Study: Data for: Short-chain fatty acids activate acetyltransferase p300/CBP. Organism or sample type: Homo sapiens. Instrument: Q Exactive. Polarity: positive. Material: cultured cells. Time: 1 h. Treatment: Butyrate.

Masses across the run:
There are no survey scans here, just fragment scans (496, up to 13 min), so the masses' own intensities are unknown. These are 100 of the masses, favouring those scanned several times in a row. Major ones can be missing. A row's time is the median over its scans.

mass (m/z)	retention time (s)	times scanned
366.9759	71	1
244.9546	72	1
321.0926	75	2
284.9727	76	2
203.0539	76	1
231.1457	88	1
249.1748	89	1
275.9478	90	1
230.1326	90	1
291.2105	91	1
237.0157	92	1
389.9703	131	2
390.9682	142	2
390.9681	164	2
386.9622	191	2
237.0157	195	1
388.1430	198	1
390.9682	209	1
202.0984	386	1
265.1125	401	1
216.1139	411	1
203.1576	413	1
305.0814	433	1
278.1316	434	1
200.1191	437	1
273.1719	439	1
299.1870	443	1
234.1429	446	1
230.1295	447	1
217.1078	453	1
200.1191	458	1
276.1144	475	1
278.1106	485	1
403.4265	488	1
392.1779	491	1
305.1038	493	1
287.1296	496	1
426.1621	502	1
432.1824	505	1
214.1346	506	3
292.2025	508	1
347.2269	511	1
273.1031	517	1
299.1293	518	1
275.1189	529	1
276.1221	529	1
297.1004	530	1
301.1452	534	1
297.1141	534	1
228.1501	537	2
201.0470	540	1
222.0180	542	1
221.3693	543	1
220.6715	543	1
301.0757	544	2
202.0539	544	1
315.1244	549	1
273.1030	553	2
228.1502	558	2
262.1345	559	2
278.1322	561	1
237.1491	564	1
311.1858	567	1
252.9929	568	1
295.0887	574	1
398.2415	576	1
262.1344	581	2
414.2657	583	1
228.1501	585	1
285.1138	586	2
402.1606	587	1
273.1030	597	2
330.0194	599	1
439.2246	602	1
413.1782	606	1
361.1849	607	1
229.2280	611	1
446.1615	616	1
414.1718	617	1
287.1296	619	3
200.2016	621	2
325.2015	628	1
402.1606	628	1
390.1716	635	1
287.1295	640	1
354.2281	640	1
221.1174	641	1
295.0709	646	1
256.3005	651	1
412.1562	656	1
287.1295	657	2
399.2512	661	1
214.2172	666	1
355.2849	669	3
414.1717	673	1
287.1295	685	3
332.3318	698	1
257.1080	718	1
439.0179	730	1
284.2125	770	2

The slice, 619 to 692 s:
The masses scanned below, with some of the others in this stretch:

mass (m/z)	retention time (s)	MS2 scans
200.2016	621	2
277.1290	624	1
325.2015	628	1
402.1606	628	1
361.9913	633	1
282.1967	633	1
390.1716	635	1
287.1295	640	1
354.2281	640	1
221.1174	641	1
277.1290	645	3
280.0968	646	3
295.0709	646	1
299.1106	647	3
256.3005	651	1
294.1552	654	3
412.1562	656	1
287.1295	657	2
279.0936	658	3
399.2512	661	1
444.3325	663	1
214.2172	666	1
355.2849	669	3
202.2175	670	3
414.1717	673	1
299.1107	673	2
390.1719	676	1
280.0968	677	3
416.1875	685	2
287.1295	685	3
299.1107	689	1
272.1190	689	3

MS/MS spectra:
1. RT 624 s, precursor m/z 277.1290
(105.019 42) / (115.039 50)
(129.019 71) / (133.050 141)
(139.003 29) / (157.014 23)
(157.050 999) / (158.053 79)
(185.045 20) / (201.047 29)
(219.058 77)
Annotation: [M+H]+, C12H20O7, CCOC(=O)CC(O)(CC(=O)OCC)C(=O)OCC, Triethyl citrate [level 2]. Compound class: Organic acids and derivatives > Carboxylic acids and derivatives.
Peak formulas, by exact mass:
- 105.019 C3H5O4+
- 115.039 C5H7O3+
- 129.019 C5H5O4+
- 133.050 C5H9O4+

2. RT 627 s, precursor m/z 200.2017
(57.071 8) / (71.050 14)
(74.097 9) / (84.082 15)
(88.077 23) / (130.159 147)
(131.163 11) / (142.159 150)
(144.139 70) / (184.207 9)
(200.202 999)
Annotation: Ion C12H26NO+, likely [M+H]+ of C12H25NO; structure open. (p = 0.98).
Chance of each structure for C12H25NO [M+H]+:
- N,N-dibutylbutanamide, CCCCN(CCCC)C(=O)CCC 17%
- 4-(dibutylamino)butanal, CCCCN(CCCC)CCCC=O 7%
- none of these 76%
Peak formulas, by exact mass:
- 57.071 C4H9+
- 71.050 C4H7O+
- 74.097 C4H12N+
- 84.082 C5H10N+
- 88.077 C4H10NO+
- 130.159 C8H20N+ (loss of C4H6O)
- 142.159 C9H20N+ (loss of C3H6O)
- 144.139 C8H18NO+ (loss of C4H8)
- 200.202 precursor

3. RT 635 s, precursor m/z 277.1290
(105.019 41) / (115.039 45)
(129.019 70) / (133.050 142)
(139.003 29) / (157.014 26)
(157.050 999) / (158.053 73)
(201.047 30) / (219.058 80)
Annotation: Neutral formula C12H20O7 ([M+H]+); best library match Triethyl citrate, SMILES C(=O)(CC(O)(CC(=O)OCC)C(=O)OCC)OCC. Belongs to Organic acids and derivatives / Carboxylic acids and derivatives.
Peak formulas, by exact mass:
- 105.019 C3H5O4+
- 115.039 C5H7O3+
- 129.019 C5H5O4+
- 133.050 C5H9O4+

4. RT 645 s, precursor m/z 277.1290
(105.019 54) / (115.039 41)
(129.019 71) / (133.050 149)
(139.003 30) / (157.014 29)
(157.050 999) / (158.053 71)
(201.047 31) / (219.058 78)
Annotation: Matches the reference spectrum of Triethyl citrate. Formula C12H20O7, ion [M+H]+, structure CCOC(=O)CC(O)(CC(=O)OCC)C(=O)OCC. Class: Organic acids and derivatives > Carboxylic acids and derivatives.
Peak formulas, by exact mass:
- 105.019 C3H5O4+
- 115.039 C5H7O3+
- 129.019 C5H5O4+
- 133.050 C5H9O4+

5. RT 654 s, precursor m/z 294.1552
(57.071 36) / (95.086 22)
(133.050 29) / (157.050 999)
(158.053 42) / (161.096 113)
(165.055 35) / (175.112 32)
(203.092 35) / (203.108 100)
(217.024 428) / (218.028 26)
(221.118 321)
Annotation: [M+NH4]+ of C12H20O7, probably Triethyl citrate, CCOC(=O)CC(O)(CC(=O)OCC)C(=O)OCC. (p = 0.88). Class: Carboxylic acids and derivatives.
Chance of each structure for C12H20O7 [M+NH4]+:
- Triethyl citrate, CCOC(=O)CC(O)(CC(=O)OCC)C(=O)OCC 88%
- none of these 12%
Peak formulas, by exact mass:
- 161.096 C11H13O+

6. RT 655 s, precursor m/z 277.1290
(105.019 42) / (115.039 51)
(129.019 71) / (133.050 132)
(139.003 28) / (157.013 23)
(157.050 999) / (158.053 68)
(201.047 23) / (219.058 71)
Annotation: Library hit: Triethyl citrate; C12H20O7; [M+H]+; CCOC(=O)CC(O)(CC(=O)OCC)C(=O)OCC. Belongs to Organic acids and derivatives / Carboxylic acids and derivatives.
Peak formulas, by exact mass:
- 105.019 C3H5O4+
- 115.039 C5H7O3+
- 129.019 C5H5O4+
- 133.050 C5H9O4+

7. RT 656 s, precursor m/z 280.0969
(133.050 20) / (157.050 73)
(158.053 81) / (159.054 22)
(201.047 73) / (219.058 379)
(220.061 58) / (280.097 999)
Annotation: Best ion formula, uncertain: C18H16OP+. What was isolated is the M+1 isotope of that ion.

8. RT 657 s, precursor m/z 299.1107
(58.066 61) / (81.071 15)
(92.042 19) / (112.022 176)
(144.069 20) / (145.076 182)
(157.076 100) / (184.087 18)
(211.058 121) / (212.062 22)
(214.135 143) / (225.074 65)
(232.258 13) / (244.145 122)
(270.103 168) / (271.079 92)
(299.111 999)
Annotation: Composition C12H20NaO7+; not identified further.

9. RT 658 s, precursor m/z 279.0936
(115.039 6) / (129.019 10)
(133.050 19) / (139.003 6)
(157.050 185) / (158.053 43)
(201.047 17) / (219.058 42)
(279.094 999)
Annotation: Best ion formula, uncertain: C18H16OP+.

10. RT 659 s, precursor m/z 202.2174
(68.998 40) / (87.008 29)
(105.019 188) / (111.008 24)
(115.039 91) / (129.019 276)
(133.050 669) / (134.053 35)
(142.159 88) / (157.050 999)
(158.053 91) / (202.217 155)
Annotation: Best ion formula, uncertain: C12H28NO+. The call may need more than this one scan. Some main peaks are unassigned, so the spectrum may be mixed.

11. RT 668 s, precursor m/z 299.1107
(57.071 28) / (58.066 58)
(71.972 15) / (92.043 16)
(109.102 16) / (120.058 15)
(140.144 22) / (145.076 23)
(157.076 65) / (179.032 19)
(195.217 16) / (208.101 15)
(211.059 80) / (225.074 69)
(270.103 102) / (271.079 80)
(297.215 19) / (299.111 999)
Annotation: Composition C12H20NaO7+; not identified further.

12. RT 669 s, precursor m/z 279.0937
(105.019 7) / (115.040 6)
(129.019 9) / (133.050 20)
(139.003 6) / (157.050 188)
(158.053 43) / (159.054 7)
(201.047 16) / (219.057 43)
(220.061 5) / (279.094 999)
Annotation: Best ion formula, uncertain: C18H16OP+.

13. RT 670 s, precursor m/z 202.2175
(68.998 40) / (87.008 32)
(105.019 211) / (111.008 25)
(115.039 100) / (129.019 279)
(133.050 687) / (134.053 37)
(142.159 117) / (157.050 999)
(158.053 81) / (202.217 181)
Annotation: Best ion formula, uncertain: C12H28NO+. The call may need more than this one scan. Some main peaks are unassigned, so the spectrum may be mixed.

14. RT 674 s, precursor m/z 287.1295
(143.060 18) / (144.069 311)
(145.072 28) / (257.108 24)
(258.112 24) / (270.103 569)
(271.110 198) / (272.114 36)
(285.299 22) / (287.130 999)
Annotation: Best ion formula, uncertain: C18H15N4+. (p = 0.67).
Peak formulas, by exact mass:
- 144.069 C9H8N2+•
- 270.103 C18H12N3+ (loss of NH3)
- 287.130 precursor

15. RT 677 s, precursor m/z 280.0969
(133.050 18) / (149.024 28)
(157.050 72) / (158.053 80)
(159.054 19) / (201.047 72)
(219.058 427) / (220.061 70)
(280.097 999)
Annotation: Best ion formula, uncertain: C18H16OP+. What was isolated is the M+1 isotope of that ion.

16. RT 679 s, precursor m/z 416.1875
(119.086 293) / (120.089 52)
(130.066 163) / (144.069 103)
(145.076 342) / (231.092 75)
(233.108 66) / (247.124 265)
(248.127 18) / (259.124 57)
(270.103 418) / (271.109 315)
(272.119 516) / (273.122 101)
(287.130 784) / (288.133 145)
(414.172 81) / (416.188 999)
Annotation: Small ions: 145.076 C9H9N2+, 130.066 C9H8N+, 119.086 C9H11+. Commonly read as 130.066 (indole methylene), though other structures fit. No confident formula. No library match.

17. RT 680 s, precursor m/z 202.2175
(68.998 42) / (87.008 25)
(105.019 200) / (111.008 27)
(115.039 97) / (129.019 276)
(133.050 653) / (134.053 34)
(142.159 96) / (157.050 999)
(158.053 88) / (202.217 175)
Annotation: Best ion formula, uncertain: C12H28NO+. The call may need more than this one scan. Some main peaks are unassigned, so the spectrum may be mixed.

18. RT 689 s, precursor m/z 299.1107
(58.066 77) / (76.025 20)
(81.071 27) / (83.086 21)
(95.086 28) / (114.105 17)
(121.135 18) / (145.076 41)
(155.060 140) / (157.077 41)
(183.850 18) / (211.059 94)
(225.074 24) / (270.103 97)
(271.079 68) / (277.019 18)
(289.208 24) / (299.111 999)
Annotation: Composition C12H20NaO7+; not identified further.

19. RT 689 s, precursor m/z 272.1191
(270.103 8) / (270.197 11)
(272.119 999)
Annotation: Composition C18H14N3+; not identified further. A better scan would help confirm this.

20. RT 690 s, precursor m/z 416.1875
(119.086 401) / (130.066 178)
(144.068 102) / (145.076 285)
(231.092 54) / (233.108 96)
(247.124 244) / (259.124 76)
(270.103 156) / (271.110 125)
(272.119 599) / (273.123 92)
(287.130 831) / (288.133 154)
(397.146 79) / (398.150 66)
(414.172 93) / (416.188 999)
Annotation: Small ions: 145.076 C9H9N2+, 130.066 C9H8N+, 119.086 C9H11+. Commonly read as 130.066 (indole methylene), though other structures fit. No confident formula. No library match.

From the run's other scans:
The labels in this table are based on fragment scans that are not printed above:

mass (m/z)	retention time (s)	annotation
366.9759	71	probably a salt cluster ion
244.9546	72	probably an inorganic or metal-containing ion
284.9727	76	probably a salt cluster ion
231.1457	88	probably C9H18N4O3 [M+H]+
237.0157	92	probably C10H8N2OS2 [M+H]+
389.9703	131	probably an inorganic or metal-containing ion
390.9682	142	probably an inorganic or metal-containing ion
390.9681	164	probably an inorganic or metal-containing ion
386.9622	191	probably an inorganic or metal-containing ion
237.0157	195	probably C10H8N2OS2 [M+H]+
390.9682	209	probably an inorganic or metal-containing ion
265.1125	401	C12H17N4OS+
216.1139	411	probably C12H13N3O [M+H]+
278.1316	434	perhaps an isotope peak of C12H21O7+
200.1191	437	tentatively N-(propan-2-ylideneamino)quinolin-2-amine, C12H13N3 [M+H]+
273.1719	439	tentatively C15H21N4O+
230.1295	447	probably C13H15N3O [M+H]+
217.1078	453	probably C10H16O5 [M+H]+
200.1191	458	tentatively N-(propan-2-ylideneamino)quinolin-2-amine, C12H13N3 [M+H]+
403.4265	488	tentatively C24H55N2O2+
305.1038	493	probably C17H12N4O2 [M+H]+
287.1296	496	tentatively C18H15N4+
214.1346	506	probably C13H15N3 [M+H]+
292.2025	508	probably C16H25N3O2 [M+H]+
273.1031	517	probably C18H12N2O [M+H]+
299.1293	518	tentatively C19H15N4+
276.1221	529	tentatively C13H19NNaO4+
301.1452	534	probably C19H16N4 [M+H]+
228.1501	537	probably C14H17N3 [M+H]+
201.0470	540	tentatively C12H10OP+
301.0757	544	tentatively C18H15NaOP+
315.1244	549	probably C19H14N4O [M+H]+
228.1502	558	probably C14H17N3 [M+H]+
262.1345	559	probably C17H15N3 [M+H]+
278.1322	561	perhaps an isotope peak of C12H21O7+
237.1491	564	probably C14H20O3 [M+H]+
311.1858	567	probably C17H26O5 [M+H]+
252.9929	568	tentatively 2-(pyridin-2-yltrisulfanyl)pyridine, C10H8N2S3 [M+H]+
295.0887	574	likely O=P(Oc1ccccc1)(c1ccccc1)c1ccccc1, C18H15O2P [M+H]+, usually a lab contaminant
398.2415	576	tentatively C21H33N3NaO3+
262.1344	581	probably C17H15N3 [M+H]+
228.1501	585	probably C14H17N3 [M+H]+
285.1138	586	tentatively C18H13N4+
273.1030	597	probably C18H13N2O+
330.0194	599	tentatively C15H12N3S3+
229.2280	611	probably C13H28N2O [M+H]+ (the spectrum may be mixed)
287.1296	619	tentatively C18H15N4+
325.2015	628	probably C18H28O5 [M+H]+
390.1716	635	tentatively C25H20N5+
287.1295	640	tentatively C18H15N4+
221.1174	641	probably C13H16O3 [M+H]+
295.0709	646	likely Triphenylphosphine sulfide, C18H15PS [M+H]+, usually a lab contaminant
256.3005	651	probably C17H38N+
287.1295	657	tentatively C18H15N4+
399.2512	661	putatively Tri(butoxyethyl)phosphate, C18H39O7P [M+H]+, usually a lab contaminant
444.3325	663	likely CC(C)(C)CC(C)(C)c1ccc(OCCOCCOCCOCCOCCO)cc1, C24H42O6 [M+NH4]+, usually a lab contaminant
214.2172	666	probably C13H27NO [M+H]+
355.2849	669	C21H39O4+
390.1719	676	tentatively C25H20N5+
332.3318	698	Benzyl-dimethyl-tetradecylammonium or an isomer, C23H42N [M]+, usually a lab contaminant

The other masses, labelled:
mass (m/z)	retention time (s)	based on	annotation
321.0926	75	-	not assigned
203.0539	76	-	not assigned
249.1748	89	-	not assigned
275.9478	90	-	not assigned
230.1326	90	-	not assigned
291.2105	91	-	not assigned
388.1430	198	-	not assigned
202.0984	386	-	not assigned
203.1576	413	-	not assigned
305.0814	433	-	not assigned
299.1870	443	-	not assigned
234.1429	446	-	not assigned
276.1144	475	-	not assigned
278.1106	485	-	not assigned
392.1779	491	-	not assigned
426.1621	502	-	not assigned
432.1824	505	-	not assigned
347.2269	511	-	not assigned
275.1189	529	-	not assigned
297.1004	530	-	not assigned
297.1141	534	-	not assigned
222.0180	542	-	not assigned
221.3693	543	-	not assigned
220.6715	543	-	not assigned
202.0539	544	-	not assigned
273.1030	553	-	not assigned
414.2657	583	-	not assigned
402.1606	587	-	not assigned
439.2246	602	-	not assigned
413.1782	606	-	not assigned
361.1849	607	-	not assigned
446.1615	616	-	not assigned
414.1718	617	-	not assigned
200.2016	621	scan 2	probably C12H25NO [M+H]+
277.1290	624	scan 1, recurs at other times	putatively Triethyl citrate, C12H20O7 [M+H]+, usually a lab contaminant (perhaps background, or a peak's tail)
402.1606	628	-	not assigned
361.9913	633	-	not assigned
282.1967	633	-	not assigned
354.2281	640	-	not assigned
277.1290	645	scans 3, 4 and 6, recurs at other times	putatively Triethyl citrate, C12H20O7 [M+H]+, usually a lab contaminant (perhaps background, or a peak's tail)
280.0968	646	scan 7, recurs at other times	perhaps an isotope peak of C18H16OP+ (perhaps background, or a peak's tail)
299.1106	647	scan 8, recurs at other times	probably C12H20NaO7+ (perhaps background, or a peak's tail)
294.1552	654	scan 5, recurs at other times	likely Triethyl citrate, C12H20O7 [M+NH4]+, usually a lab contaminant (perhaps background, or a peak's tail)
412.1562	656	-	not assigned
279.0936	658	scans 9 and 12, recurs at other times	tentatively C18H16OP+ (perhaps background, or a peak's tail)
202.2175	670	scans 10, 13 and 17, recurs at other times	tentatively C12H28NO+ (the spectrum may be mixed) (perhaps background, or a peak's tail)
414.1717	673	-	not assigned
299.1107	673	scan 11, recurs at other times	probably C12H20NaO7+ (perhaps background, or a peak's tail)
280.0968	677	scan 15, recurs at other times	perhaps an isotope peak of C18H16OP+ (perhaps background, or a peak's tail)
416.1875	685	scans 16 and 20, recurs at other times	not assigned (perhaps background, or a peak's tail)
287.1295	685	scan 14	tentatively C18H15N4+
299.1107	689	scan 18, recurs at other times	probably C12H20NaO7+ (perhaps background, or a peak's tail)
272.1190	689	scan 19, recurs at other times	probably C18H14N3+ (perhaps background, or a peak's tail)
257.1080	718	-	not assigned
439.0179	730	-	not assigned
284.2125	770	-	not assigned